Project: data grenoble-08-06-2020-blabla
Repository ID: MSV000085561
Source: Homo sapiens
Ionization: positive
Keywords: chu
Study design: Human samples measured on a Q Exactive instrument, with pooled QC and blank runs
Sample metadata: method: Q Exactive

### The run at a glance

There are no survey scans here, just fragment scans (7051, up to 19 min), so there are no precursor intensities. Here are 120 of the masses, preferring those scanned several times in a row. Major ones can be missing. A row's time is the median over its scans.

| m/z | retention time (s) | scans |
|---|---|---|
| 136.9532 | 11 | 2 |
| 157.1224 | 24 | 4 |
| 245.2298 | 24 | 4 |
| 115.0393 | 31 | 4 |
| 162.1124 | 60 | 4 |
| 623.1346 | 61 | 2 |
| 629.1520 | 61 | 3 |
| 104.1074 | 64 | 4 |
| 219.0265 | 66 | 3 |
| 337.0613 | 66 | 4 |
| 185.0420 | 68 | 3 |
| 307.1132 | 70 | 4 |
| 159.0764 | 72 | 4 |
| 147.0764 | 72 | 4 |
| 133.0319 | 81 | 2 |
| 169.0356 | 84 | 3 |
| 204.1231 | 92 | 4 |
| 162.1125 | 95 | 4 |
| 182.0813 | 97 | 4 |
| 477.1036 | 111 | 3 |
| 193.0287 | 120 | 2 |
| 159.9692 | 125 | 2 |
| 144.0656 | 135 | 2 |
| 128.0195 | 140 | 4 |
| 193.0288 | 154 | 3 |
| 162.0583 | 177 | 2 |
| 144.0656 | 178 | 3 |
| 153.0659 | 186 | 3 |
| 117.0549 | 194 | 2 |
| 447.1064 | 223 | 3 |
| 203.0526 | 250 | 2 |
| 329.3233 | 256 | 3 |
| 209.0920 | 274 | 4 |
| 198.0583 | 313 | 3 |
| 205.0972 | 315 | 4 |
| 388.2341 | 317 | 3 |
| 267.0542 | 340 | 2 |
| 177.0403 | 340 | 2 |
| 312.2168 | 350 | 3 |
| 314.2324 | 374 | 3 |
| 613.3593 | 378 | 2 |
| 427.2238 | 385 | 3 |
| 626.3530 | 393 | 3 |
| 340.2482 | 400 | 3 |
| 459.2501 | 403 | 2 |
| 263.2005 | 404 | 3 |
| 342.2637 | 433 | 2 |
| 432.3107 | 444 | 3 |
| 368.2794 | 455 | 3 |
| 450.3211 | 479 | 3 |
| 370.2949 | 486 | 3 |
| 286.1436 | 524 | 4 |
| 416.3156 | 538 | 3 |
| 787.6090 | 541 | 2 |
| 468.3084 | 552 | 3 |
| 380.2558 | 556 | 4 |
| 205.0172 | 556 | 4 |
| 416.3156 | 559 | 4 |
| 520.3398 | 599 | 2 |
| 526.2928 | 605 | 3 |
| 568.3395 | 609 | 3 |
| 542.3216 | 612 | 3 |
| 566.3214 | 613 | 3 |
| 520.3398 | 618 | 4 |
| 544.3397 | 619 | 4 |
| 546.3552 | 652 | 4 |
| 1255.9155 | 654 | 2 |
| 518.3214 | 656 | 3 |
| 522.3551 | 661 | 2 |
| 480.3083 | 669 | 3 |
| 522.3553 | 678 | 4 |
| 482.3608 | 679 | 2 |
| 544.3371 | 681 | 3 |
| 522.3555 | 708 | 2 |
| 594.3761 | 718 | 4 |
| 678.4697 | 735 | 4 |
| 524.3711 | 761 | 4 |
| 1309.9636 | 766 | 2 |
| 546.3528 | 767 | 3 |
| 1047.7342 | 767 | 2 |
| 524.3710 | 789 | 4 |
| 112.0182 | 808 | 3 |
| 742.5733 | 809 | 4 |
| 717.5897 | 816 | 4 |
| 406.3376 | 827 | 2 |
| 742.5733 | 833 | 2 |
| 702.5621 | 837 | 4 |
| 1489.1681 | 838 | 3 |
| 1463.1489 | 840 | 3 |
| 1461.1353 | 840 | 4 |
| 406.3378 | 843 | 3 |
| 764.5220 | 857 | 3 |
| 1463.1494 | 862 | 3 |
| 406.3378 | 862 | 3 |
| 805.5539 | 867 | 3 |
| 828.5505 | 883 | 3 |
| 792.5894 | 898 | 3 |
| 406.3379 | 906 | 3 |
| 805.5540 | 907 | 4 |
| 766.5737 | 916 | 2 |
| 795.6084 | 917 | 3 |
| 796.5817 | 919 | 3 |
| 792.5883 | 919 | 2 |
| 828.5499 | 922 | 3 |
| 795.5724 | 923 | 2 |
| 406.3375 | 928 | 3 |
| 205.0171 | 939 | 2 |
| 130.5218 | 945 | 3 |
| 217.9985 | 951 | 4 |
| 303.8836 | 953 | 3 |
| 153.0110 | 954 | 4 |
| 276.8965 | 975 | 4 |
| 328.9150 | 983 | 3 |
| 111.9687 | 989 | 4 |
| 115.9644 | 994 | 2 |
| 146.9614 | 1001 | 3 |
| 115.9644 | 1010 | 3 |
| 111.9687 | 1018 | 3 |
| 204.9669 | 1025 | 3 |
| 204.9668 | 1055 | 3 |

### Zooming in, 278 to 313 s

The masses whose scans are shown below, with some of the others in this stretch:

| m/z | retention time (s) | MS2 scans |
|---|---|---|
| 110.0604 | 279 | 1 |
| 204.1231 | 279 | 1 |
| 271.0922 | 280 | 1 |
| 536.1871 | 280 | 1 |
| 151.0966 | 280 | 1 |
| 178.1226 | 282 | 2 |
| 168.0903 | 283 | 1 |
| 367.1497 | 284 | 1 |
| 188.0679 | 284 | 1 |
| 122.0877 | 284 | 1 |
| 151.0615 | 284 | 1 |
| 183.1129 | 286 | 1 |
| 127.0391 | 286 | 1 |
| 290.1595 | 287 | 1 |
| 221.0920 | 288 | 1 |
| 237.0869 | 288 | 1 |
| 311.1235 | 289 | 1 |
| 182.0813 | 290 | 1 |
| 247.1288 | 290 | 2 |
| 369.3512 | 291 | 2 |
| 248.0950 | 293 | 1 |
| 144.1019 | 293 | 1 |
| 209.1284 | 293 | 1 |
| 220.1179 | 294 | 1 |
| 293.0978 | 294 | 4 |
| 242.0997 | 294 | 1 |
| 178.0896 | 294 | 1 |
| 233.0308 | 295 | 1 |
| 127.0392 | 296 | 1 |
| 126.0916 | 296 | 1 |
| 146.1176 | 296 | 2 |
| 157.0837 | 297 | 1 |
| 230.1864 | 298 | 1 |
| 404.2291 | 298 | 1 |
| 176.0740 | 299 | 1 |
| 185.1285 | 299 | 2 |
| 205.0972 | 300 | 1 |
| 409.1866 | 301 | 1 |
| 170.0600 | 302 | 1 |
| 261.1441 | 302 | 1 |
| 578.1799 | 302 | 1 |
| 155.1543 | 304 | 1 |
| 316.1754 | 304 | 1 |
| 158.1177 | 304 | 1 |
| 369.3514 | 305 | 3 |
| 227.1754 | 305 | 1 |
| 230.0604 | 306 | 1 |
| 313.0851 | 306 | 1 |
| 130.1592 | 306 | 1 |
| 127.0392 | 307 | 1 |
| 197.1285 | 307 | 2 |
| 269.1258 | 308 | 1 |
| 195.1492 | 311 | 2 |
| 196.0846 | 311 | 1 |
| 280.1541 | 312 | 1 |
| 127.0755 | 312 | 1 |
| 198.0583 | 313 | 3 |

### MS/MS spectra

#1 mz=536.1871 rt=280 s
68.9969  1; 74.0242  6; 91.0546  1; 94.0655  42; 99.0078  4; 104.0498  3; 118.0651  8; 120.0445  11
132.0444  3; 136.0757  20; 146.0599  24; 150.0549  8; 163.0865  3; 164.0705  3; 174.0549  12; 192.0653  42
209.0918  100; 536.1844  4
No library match. No formula scored well. Low-mass fragments fit 120.0445 C7H6NO+, 118.0651 C8H8N+, 94.0655 C6H8N+, 74.0242 C2H4NO2+.

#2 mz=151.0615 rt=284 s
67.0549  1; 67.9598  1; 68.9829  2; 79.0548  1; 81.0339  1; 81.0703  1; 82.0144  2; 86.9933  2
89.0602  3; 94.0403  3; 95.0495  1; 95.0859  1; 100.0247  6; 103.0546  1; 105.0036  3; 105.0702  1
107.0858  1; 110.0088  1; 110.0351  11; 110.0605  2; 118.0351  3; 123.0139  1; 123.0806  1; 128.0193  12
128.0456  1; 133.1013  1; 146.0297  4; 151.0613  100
Composition C6H7N4O+; not identified further.

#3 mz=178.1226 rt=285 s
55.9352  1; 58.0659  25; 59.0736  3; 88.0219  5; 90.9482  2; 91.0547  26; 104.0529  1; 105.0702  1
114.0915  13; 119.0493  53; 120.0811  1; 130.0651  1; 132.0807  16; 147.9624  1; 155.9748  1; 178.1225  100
Composition C11H16NO+; not identified further. (p = 1.00).
Peak formulas, by exact mass:
- 58.0659 = C3H8N+
- 91.0547 = C7H7+ (loss of C4H9NO)
- 114.0915 = C6H12NO+ (loss of C5H4)
- 119.0493 = C8H7O+ (loss of C3H9N)
- 132.0807 = C9H10N+ (loss of C2H6O)
- 178.1225 = C11H16NO+ (precursor)
Ranked candidates for C11H16NO [M]+:
- 0.28 (3-formylphenyl)methyl-trimethylazanium, C[N+](C)(C)Cc1cccc(C=O)c1
- 0.27 (2-formylphenyl)methyl-trimethylazanium, C[N+](C)(C)Cc1ccccc1C=O
- 0.16 trimethyl(phenacyl)azanium, C[N+](C)(C)CC(=O)c1ccccc1
- 0.04 (4-formylphenyl)methyl-trimethylazanium, C[N+](C)(C)Cc1ccc(C=O)cc1
- 0.25 other

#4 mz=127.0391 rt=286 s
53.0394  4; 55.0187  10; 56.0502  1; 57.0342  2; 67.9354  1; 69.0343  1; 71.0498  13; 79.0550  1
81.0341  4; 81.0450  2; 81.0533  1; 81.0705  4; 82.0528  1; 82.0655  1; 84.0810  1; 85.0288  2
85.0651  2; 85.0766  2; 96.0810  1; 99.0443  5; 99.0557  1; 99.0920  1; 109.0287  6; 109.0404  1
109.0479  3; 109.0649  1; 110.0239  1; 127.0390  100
Composition C6H7O3+; not identified further. (p = 1.00).
Peak formulas, by exact mass:
- 53.0394 = C4H5+ (loss of C2H2O3)
- 55.0187 = C3H3O+ (loss of C3H4O2)
- 57.0342 = C3H5O+ (loss of C3H2O2)
- 69.0343 = C4H5O+ (loss of C2H2O2)
- 71.0498 = C4H7O+ (loss of C2O2)
- 81.0341 = C5H5O+ (loss of CH2O2)
- 85.0288 = C4H5O2+ (loss of C2H2O)
- 99.0443 = C5H7O2+ (loss of CO)
- 109.0287 = C6H5O2+ (loss of H2O)
- 127.0390 = C6H7O3+ (precursor)

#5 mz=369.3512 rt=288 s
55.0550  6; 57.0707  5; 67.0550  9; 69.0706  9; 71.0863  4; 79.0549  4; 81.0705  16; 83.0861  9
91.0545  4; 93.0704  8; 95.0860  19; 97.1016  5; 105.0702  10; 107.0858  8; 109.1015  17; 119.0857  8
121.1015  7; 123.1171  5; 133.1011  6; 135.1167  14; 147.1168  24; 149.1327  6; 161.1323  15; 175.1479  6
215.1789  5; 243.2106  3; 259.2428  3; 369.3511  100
Composition C27H45+; not identified further. (p = 1.00).
Peak formulas, by exact mass:
- 55.0550 = C4H7+
- 57.0707 = C4H9+
- 67.0550 = C5H7+
- 69.0706 = C5H9+
- 71.0863 = C5H11+
- 79.0549 = C6H7+
- 81.0705 = C6H9+
- 83.0861 = C6H11+
- 91.0545 = C7H7+
- 93.0704 = C7H9+
- 95.0860 = C7H11+
- 97.1016 = C7H13+
- 105.0702 = C8H9+
- 107.0858 = C8H11+
- 109.1015 = C8H13+
- 119.0857 = C9H11+
- 121.1015 = C9H13+
- 123.1171 = C9H15+
- 133.1011 = C10H13+
- 135.1167 = C10H15+
- 147.1168 = C11H15+
- 149.1327 = C11H17+
- 161.1323 = C12H17+
- 175.1479 = C13H19+
- 243.2106 = C18H27+
- 259.2428 = C19H31+
- 369.3511 = C27H45+ (precursor)
Ranked candidates:
- 0.18 Cholestan-3-One, CC(C)CCCC(C)C1CCC2C3CCC4CC(=O)CCC4(C)C3CCC12C as [M+H-H2O]+
- 0.07 5-beta-cholestan-3-beta,6-beta-diol, CC(C)CCCC(C)C1CCC2C3CC(O)C4CC(O)CCC4(C)C3CCC12C as [M+H-2H2O]+
- 0.06 5beta-cholestane-3alpha,7alpha-diol, CC(C)CCCC(C)C1CCC2C3C(O)CC4CC(O)CCC4(C)C3CCC12C as [M+H-2H2O]+
- 0.06 5alpha-Hydroxycholesterol, CC(C)CCCC(C)C1CCC2C3CCC4(O)CC(O)CCC4(C)C3CCC12C as [M+H-2H2O]+
- 0.05 CC(C)CCCC(C)C1CCC2C3CCC4CC(O)CC(O)C4(C)C3CCC12C as [M+H-2H2O]+
- 0.58 other

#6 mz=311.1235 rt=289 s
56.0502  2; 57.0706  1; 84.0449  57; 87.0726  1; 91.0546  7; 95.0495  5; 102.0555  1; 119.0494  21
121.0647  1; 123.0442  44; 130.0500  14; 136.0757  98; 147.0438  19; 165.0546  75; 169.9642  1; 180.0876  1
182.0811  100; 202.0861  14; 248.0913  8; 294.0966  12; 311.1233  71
Likely Glutamyltyrosine, NC(CCC(=O)NC(Cc1ccc(O)cc1)C(=O)O)C(=O)O (C14H18N2O6, [M+H]+). (p = 0.90). Class: Carboxylic acids and derivatives.
Peak formulas, by exact mass:
- 84.0449 = C4H6NO+
- 91.0546 = C7H7+ benzyl/tropylium
- 95.0495 = C6H7O+ (piece *c1ccc(O)cc1)
- 119.0494 = C8H7O+
- 123.0442 = C7H7O2+
- 130.0500 = C5H8NO3+ (piece *C(=O)CCC(N)C(=O)O)
- 136.0757 = C8H10NO+ tyrosine immonium
- 147.0438 = C9H7O2+
- 165.0546 = C9H9O3+ (piece *C(Cc1ccc(O)cc1)C(=O)O)
- 182.0811 = C9H12NO3+ (piece *NC(Cc1ccc(O)cc1)C(=O)O)
- 202.0861 = C12H12NO2+
- 311.1233 = C14H19N2O6+ (precursor)
Ranked candidates for C14H18N2O6 [M+H]+:
- 0.90 Glutamyltyrosine, NC(CCC(=O)NC(Cc1ccc(O)cc1)C(=O)O)C(=O)O
- 0.10 other

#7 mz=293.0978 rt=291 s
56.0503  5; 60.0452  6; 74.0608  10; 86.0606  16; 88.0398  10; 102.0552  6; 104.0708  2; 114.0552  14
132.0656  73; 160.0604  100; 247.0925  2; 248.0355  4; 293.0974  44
[M+H]+, C10H16N2O8, O=C(O)CN(CCN(CC(=O)O)CC(=O)O)CC(=O)O, EDTA [level 2].
Peak formulas, by exact mass:
- 56.0503 = C3H6N+
- 60.0452 = C2H6NO+
- 74.0608 = C3H8NO+
- 86.0606 = C4H8NO+
- 88.0398 = C3H6NO2+
- 102.0552 = C4H8NO2+
- 104.0708 = C4H10NO2+
- 114.0552 = C5H8NO2+
- 132.0656 = C5H10NO3+
- 160.0604 = C6H10NO4+ (piece *CCN(CC(=O)O)CC(=O)O)
- 247.0925 = C9H15N2O6+ (loss of CH2O2)
- 293.0974 = C10H17N2O8+ (precursor)

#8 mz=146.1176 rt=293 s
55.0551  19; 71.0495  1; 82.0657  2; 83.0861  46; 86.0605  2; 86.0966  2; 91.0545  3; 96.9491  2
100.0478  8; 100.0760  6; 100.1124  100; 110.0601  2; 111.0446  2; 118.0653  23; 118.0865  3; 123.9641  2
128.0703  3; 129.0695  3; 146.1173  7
Composition C7H16NO2+; not identified further. (p = 1.00).
Peak formulas, by exact mass:
- 55.0551 = C4H7+ (loss of C3H9NO2)
- 83.0861 = C6H11+ (loss of CH5NO2)
- 100.0760 = C5H10NO+ (loss of C2H6O)
- 100.1124 = C6H14N+ (loss of CH2O2)
- 146.1173 = C7H16NO2+ (precursor)

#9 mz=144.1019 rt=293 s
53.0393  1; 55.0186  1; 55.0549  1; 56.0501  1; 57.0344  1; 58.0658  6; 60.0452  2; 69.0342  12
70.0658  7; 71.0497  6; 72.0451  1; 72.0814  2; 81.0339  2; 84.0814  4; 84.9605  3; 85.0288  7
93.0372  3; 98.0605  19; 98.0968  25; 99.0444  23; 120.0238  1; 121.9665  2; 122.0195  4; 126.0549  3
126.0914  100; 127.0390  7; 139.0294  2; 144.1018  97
Composition C7H14NO2+; not identified further. Possibly formed in the source. (p = 1.00).
Peak formulas, by exact mass:
- 58.0658 = C3H8N+ (loss of C4H6O2)
- 69.0342 = C4H5O+ (loss of C3H9NO)
- 70.0658 = C4H8N+ (loss of C3H6O2)
- 71.0497 = C4H7O+ (loss of C3H7NO)
- 84.0814 = C5H10N+ (loss of C2H4O2)
- 85.0288 = C4H5O2+ (loss of C3H9N)
- 98.0605 = C5H8NO+ (loss of C2H6O)
- 98.0968 = C6H12N+ (loss of CH2O2)
- 99.0444 = C5H7O2+ (loss of C2H7N)
- 126.0914 = C7H12NO+ (loss of H2O)
- 144.1018 = C7H14NO2+ (precursor)

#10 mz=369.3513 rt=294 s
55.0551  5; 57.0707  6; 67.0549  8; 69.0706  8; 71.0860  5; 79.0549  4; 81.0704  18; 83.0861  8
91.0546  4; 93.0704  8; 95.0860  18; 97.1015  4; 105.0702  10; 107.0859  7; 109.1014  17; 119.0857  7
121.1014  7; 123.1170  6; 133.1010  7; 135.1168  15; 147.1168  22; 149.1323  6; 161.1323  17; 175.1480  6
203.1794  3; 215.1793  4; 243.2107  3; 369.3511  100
Composition C27H45+; not identified further. (p = 1.00).
Peak formulas, by exact mass:
- 55.0551 = C4H7+
- 57.0707 = C4H9+
- 67.0549 = C5H7+
- 69.0706 = C5H9+
- 71.0860 = C5H11+
- 79.0549 = C6H7+
- 81.0704 = C6H9+
- 83.0861 = C6H11+
- 91.0546 = C7H7+
- 93.0704 = C7H9+
- 95.0860 = C7H11+
- 97.1015 = C7H13+
- 105.0702 = C8H9+
- 107.0859 = C8H11+
- 109.1014 = C8H13+
- 119.0857 = C9H11+
- 121.1014 = C9H13+
- 123.1170 = C9H15+
- 133.1010 = C10H13+
- 135.1168 = C10H15+
- 147.1168 = C11H15+
- 149.1323 = C11H17+
- 161.1323 = C12H17+
- 175.1480 = C13H19+
- 203.1794 = C15H23+
- 215.1793 = C16H23+
- 243.2107 = C18H27+
- 369.3511 = C27H45+ (precursor)
Ranked candidates:
- 0.18 Cholestan-3-One, CC(C)CCCC(C)C1CCC2C3CCC4CC(=O)CCC4(C)C3CCC12C as [M+H-H2O]+
- 0.07 5-beta-cholestan-3-beta,6-beta-diol, CC(C)CCCC(C)C1CCC2C3CC(O)C4CC(O)CCC4(C)C3CCC12C as [M+H-2H2O]+
- 0.06 5beta-cholestane-3alpha,7alpha-diol, CC(C)CCCC(C)C1CCC2C3C(O)CC4CC(O)CCC4(C)C3CCC12C as [M+H-2H2O]+
- 0.06 5alpha-Hydroxycholesterol, CC(C)CCCC(C)C1CCC2C3CCC4(O)CC(O)CCC4(C)C3CCC12C as [M+H-2H2O]+
- 0.05 CC(C)CCCC(C)C1CCC2C3CCC4CC(O)CC(O)C4(C)C3CCC12C as [M+H-2H2O]+
- 0.58 other

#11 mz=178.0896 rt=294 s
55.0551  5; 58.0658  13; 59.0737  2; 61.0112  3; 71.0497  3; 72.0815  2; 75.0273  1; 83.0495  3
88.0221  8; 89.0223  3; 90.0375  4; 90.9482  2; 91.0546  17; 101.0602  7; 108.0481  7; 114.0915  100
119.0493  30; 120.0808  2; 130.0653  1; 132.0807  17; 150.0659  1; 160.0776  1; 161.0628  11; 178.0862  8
Ion C7H16NO2S+, likely [M+H]+ of C7H15NO2S; structure open. This scan alone may not settle the call. (p = 0.91).
Peak formulas, by exact mass:
- 55.0551 = C4H7+
- 58.0658 = C3H8N+
- 88.0221 = C3H6NS+ (loss of C4H10O2)
- 91.0546 = C7H7+
- 101.0602 = C5H9O2+ (loss of C2H7NS)
- 108.0481 = C3H10NOS+ (loss of C4H6O)
- 114.0915 = C6H12NO+ (loss of CH4OS)
- 161.0628 = C7H13O2S+ (loss of NH3)

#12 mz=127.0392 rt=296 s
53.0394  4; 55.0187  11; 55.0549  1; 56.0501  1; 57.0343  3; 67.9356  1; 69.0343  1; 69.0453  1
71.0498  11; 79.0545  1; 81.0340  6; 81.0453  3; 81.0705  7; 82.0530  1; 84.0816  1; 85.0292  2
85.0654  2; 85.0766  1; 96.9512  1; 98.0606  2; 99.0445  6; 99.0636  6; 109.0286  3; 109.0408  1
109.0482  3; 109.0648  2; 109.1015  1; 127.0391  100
Composition C6H7O3+; not identified further. (p = 1.00).
Peak formulas, by exact mass:
- 53.0394 = C4H5+ (loss of C2H2O3)
- 55.0187 = C3H3O+ (loss of C3H4O2)
- 55.0549 = C4H7+ (loss of C2O3)
- 57.0343 = C3H5O+ (loss of C3H2O2)
- 69.0343 = C4H5O+ (loss of C2H2O2)
- 71.0498 = C4H7O+ (loss of C2O2)
- 81.0340 = C5H5O+ (loss of CH2O2)
- 85.0292 = C4H5O2+ (loss of C2H2O)
- 99.0445 = C5H7O2+ (loss of CO)
- 109.0286 = C6H5O2+ (loss of H2O)
- 127.0391 = C6H7O3+ (precursor)

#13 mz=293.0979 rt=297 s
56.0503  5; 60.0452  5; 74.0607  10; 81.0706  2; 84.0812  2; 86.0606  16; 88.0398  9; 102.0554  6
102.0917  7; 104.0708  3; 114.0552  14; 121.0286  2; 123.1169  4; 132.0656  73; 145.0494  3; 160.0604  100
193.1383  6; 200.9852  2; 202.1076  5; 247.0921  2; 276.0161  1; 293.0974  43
Neutral formula C10H16N2O8 ([M+H]+); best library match EDTA, SMILES O=C(O)CN(CCN(CC(=O)O)CC(=O)O)CC(=O)O.
Peak formulas, by exact mass:
- 56.0503 = C3H6N+
- 60.0452 = C2H6NO+
- 74.0607 = C3H8NO+
- 86.0606 = C4H8NO+
- 88.0398 = C3H6NO2+
- 102.0554 = C4H8NO2+
- 104.0708 = C4H10NO2+
- 114.0552 = C5H8NO2+
- 132.0656 = C5H10NO3+
- 160.0604 = C6H10NO4+ (piece *CCN(CC(=O)O)CC(=O)O)
- 293.0974 = C10H17N2O8+ (precursor)

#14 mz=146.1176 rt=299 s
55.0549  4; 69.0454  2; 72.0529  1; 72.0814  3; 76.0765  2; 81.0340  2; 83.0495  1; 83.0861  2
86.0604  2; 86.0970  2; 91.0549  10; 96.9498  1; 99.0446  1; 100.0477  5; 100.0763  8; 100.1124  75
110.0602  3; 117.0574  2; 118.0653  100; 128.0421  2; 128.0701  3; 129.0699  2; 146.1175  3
Composition C7H16NO2+; not identified further.

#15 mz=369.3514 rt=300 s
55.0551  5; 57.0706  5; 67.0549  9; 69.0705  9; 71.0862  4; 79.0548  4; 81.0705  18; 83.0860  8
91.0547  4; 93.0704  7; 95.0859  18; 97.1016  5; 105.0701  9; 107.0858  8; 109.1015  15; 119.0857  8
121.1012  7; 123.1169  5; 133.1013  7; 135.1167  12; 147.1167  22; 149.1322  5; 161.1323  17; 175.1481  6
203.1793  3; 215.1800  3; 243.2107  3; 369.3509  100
Composition C27H45+; not identified further. (p = 1.00). Class: Steroids and steroid derivatives.
Peak formulas, by exact mass:
- 55.0551 = C4H7+
- 57.0706 = C4H9+
- 67.0549 = C5H7+
- 69.0705 = C5H9+
- 71.0862 = C5H11+
- 79.0548 = C6H7+
- 81.0705 = C6H9+
- 83.0860 = C6H11+
- 91.0547 = C7H7+
- 93.0704 = C7H9+
- 95.0859 = C7H11+
- 97.1016 = C7H13+
- 105.0701 = C8H9+
- 107.0858 = C8H11+
- 109.1015 = C8H13+
- 119.0857 = C9H11+
- 121.1012 = C9H13+
- 123.1169 = C9H15+
- 133.1013 = C10H13+
- 135.1167 = C10H15+
- 147.1167 = C11H15+
- 149.1322 = C11H17+
- 161.1323 = C12H17+
- 175.1481 = C13H19+
- 203.1793 = C15H23+
- 215.1800 = C16H23+
- 243.2107 = C18H27+
- 369.3509 = C27H45+ (precursor)
Ranked candidates:
- 0.18 Cholestan-3-One, CC(C)CCCC(C)C1CCC2C3CCC4CC(=O)CCC4(C)C3CCC12C as [M+H-H2O]+
- 0.07 5-beta-cholestan-3-beta,6-beta-diol, CC(C)CCCC(C)C1CCC2C3CC(O)C4CC(O)CCC4(C)C3CCC12C as [M+H-2H2O]+
- 0.06 5beta-cholestane-3alpha,7alpha-diol, CC(C)CCCC(C)C1CCC2C3C(O)CC4CC(O)CCC4(C)C3CCC12C as [M+H-2H2O]+
- 0.06 5alpha-Hydroxycholesterol, CC(C)CCCC(C)C1CCC2C3CCC4(O)CC(O)CCC4(C)C3CCC12C as [M+H-2H2O]+
- 0.05 CC(C)CCCC(C)C1CCC2C3CCC4CC(O)CC(O)C4(C)C3CCC12C as [M+H-2H2O]+
- 0.58 other

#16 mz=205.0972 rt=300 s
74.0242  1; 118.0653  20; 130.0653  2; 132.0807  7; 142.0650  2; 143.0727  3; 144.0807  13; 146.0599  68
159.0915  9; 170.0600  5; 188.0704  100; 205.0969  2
Composition C11H13N2O2+; not identified further. (p = 1.00).
Peak formulas, by exact mass:
- 118.0653 = C8H8N+ (loss of C3H5NO2)
- 132.0807 = C9H10N+ (loss of C2H3NO2)
- 144.0807 = C10H10N+ (loss of CH3NO2)
- 146.0599 = C9H8NO+ (loss of C2H5NO)
- 159.0915 = C10H11N2+ (loss of CH2O2)
- 170.0600 = C11H8NO+ (loss of H2O + NH3)
- 188.0704 = C11H10NO2+ (loss of NH3)
- 205.0969 = C11H13N2O2+ (precursor)

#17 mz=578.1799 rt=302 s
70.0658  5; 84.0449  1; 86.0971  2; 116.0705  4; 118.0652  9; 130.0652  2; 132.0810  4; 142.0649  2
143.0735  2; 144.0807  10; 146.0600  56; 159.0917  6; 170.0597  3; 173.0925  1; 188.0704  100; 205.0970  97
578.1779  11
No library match. No formula scored well. Low-mass fragments fit 118.0652 C8H8N+, 70.0658 C4H8N+.

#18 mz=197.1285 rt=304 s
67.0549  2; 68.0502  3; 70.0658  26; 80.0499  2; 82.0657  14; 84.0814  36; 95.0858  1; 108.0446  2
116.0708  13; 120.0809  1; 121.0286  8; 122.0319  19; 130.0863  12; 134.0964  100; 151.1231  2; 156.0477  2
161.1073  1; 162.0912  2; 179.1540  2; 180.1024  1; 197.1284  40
[M+H]+ of C10H16N2O2; best candidate, uncertain: alpha-Amino-1H-pyrrole-1-hexanoic acid, NC(CCCCn1cccc1)C(=O)O. (p = 0.67). Class: Carboxylic acids and derivatives.
Peak formulas, by exact mass:
- 70.0658 = C4H8N+
- 82.0657 = C5H8N+
- 84.0814 = C5H10N+
- 116.0708 = C5H10NO2+ (loss of C5H7N)
- 130.0863 = C6H12NO2+ (loss of C4H5N)
- 134.0964 = C9H12N+ (loss of CH5NO2)
- 197.1284 = C10H17N2O2+ (precursor)
Ranked candidates for C10H16N2O2 [M+H]+:
- 0.67 alpha-Amino-1H-pyrrole-1-hexanoic acid, NC(CCCCn1cccc1)C(=O)O
- 0.33 other

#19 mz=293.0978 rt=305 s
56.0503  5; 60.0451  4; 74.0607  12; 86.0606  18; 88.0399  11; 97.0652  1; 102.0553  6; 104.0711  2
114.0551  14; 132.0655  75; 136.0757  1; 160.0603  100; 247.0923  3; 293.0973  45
EDTA, C10H16N2O8, [M+H]+, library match (level 2). SMILES O=C(O)CN(CCN(CC(=O)O)CC(=O)O)CC(=O)O.
Peak formulas, by exact mass:
- 56.0503 = C3H6N+
- 60.0451 = C2H6NO+
- 74.0607 = C3H8NO+
- 86.0606 = C4H8NO+
- 88.0399 = C3H6NO2+
- 102.0553 = C4H8NO2+
- 104.0711 = C4H10NO2+
- 114.0551 = C5H8NO2+
- 132.0655 = C5H10NO3+
- 160.0603 = C6H10NO4+ (piece *CCN(CC(=O)O)CC(=O)O)
- 293.0973 = C10H17N2O8+ (precursor)

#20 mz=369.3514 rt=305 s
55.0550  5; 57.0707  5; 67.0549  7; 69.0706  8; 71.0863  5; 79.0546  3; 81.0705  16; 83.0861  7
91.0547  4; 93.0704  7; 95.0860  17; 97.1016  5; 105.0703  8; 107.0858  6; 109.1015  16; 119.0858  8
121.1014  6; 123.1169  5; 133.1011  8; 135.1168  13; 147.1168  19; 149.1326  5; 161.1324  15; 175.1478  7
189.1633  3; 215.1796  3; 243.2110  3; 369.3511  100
Composition C27H45+; not identified further. (p = 1.00).
Peak formulas, by exact mass:
- 55.0550 = C4H7+
- 57.0707 = C4H9+
- 67.0549 = C5H7+
- 69.0706 = C5H9+
- 71.0863 = C5H11+
- 79.0546 = C6H7+
- 81.0705 = C6H9+
- 83.0861 = C6H11+
- 91.0547 = C7H7+
- 93.0704 = C7H9+
- 95.0860 = C7H11+
- 97.1016 = C7H13+
- 105.0703 = C8H9+
- 107.0858 = C8H11+
- 109.1015 = C8H13+
- 119.0858 = C9H11+
- 121.1014 = C9H13+
- 123.1169 = C9H15+
- 133.1011 = C10H13+
- 135.1168 = C10H15+
- 147.1168 = C11H15+
- 149.1326 = C11H17+
- 161.1324 = C12H17+
- 175.1478 = C13H19+
- 215.1796 = C16H23+
- 243.2110 = C18H27+
- 369.3511 = C27H45+ (precursor)
Ranked candidates:
- 0.18 Cholestan-3-One, CC(C)CCCC(C)C1CCC2C3CCC4CC(=O)CCC4(C)C3CCC12C as [M+H-H2O]+
- 0.07 5-beta-cholestan-3-beta,6-beta-diol, CC(C)CCCC(C)C1CCC2C3CC(O)C4CC(O)CCC4(C)C3CCC12C as [M+H-2H2O]+
- 0.06 5beta-cholestane-3alpha,7alpha-diol, CC(C)CCCC(C)C1CCC2C3C(O)CC4CC(O)CCC4(C)C3CCC12C as [M+H-2H2O]+
- 0.06 5alpha-Hydroxycholesterol, CC(C)CCCC(C)C1CCC2C3CCC4(O)CC(O)CCC4(C)C3CCC12C as [M+H-2H2O]+
- 0.05 CC(C)CCCC(C)C1CCC2C3CCC4CC(O)CC(O)C4(C)C3CCC12C as [M+H-2H2O]+
- 0.58 other

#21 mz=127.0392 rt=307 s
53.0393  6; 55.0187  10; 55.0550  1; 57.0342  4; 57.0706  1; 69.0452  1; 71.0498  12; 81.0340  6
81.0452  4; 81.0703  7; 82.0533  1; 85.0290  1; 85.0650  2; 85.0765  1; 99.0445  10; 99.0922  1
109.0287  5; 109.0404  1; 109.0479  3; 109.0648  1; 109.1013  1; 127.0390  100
Composition C6H7O3+; not identified further. (p = 1.00).
Peak formulas, by exact mass:
- 53.0393 = C4H5+ (loss of C2H2O3)
- 55.0187 = C3H3O+ (loss of C3H4O2)
- 55.0550 = C4H7+ (loss of C2O3)
- 57.0342 = C3H5O+ (loss of C3H2O2)
- 71.0498 = C4H7O+ (loss of C2O2)
- 81.0340 = C5H5O+ (loss of CH2O2)
- 85.0290 = C4H5O2+ (loss of C2H2O)
- 99.0445 = C5H7O2+ (loss of CO)
- 109.0287 = C6H5O2+ (loss of H2O)
- 127.0390 = C6H7O3+ (precursor)

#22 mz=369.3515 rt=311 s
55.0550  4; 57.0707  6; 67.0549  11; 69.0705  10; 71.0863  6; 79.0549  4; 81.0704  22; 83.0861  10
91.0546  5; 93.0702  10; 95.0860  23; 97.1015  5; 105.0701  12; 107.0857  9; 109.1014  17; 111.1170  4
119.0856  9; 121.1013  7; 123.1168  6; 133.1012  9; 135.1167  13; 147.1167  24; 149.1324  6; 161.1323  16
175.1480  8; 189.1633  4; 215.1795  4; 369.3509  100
Composition C27H45+; not identified further. (p = 1.00). Class: Steroids and steroid derivatives.
Peak formulas, by exact mass:
- 55.0550 = C4H7+
- 57.0707 = C4H9+
- 67.0549 = C5H7+
- 69.0705 = C5H9+
- 71.0863 = C5H11+
- 79.0549 = C6H7+
- 81.0704 = C6H9+
- 83.0861 = C6H11+
- 91.0546 = C7H7+
- 93.0702 = C7H9+
- 95.0860 = C7H11+
- 97.1015 = C7H13+
- 105.0701 = C8H9+
- 107.0857 = C8H11+
- 109.1014 = C8H13+
- 111.1170 = C8H15+
- 119.0856 = C9H11+
- 121.1013 = C9H13+
- 123.1168 = C9H15+
- 133.1012 = C10H13+
- 135.1167 = C10H15+
- 147.1167 = C11H15+
- 149.1324 = C11H17+
- 161.1323 = C12H17+
- 175.1480 = C13H19+
- 215.1795 = C16H23+
- 369.3509 = C27H45+ (precursor)
Ranked candidates:
- 0.18 Cholestan-3-One, CC(C)CCCC(C)C1CCC2C3CCC4CC(=O)CCC4(C)C3CCC12C as [M+H-H2O]+
- 0.07 5-beta-cholestan-3-beta,6-beta-diol, CC(C)CCCC(C)C1CCC2C3CC(O)C4CC(O)CCC4(C)C3CCC12C as [M+H-2H2O]+
- 0.06 5beta-cholestane-3alpha,7alpha-diol, CC(C)CCCC(C)C1CCC2C3C(O)CC4CC(O)CCC4(C)C3CCC12C as [M+H-2H2O]+
- 0.06 5alpha-Hydroxycholesterol, CC(C)CCCC(C)C1CCC2C3CCC4(O)CC(O)CCC4(C)C3CCC12C as [M+H-2H2O]+
- 0.05 CC(C)CCCC(C)C1CCC2C3CCC4CC(O)CC(O)C4(C)C3CCC12C as [M+H-2H2O]+
- 0.58 other

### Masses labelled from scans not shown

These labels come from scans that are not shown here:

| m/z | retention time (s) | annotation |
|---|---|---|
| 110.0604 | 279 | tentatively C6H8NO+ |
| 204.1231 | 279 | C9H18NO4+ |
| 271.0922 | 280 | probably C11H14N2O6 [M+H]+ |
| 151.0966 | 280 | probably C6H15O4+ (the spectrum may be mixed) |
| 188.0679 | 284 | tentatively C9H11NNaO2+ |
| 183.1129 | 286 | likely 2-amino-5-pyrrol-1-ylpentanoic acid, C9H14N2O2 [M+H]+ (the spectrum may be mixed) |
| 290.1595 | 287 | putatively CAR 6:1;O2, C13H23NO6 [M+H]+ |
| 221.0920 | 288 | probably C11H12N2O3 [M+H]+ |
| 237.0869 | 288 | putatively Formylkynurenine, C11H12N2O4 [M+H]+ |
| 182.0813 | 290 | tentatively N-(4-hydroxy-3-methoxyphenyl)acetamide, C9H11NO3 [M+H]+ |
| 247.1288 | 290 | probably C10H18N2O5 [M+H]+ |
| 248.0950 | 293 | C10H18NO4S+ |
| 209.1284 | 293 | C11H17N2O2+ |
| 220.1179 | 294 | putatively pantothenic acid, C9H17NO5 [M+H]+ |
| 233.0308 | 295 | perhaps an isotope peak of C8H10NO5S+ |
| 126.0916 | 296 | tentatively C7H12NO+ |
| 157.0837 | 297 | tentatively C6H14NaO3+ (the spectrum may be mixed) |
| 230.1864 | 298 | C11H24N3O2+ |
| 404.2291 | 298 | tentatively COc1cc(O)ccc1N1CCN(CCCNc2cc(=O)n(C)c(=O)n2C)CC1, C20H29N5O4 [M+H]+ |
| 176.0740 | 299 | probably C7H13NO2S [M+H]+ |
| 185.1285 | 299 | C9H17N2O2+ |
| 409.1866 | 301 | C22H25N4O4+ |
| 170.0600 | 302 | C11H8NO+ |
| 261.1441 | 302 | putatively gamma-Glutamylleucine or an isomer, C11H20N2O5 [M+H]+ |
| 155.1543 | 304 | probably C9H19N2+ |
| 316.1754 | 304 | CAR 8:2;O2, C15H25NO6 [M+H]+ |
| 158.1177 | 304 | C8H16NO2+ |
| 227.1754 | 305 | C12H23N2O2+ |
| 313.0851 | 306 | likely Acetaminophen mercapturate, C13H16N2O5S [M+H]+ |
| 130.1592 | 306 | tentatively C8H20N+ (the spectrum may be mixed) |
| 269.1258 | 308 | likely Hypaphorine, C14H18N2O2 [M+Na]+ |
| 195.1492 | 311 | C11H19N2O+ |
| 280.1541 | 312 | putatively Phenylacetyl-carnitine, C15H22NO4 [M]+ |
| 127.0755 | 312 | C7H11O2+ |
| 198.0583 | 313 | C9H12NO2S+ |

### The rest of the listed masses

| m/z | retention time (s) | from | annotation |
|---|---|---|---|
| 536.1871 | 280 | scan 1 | unassigned |
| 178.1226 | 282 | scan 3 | C11H16NO+ |
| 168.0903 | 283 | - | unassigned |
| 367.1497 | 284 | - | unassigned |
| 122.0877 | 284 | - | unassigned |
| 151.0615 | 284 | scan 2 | probably C6H7N4O+ |
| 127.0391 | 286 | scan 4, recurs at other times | C6H7O3+ (perhaps background, or a peak's tail) |
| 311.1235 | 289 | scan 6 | likely Glutamyltyrosine, C14H18N2O6 [M+H]+ |
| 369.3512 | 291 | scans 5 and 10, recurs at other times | C27H45+ (perhaps background, or a peak's tail) |
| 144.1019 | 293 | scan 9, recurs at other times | C7H14NO2+ (perhaps background, or a peak's tail) |
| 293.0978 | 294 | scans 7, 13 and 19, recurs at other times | putatively EDTA, C10H16N2O8 [M+H]+, usually a lab contaminant (perhaps background, or a peak's tail) |
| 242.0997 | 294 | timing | probably [M+Na]+ of the molecule that gives 220.1179 (putatively pantothenic acid) |
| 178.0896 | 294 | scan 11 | probably C7H15NO2S [M+H]+ |
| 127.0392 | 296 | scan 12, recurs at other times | C6H7O3+ (perhaps background, or a peak's tail) |
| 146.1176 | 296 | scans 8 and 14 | C7H16NO2+ |
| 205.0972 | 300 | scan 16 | C11H13N2O2+ |
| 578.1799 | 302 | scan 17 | unassigned |
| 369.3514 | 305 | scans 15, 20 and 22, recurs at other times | C27H45+ (perhaps background, or a peak's tail) |
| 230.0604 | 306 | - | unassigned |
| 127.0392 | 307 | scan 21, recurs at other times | C6H7O3+ (perhaps background, or a peak's tail) |
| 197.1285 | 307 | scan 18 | tentatively alpha-Amino-1H-pyrrole-1-hexanoic acid, C10H16N2O2 [M+H]+ |
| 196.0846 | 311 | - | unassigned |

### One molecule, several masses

- At 294 s, 2 masses probably come from one molecule, putatively pantothenic acid (C9H17NO5): 220.1179 [M+H]+ and 242.0997 [M+Na]+.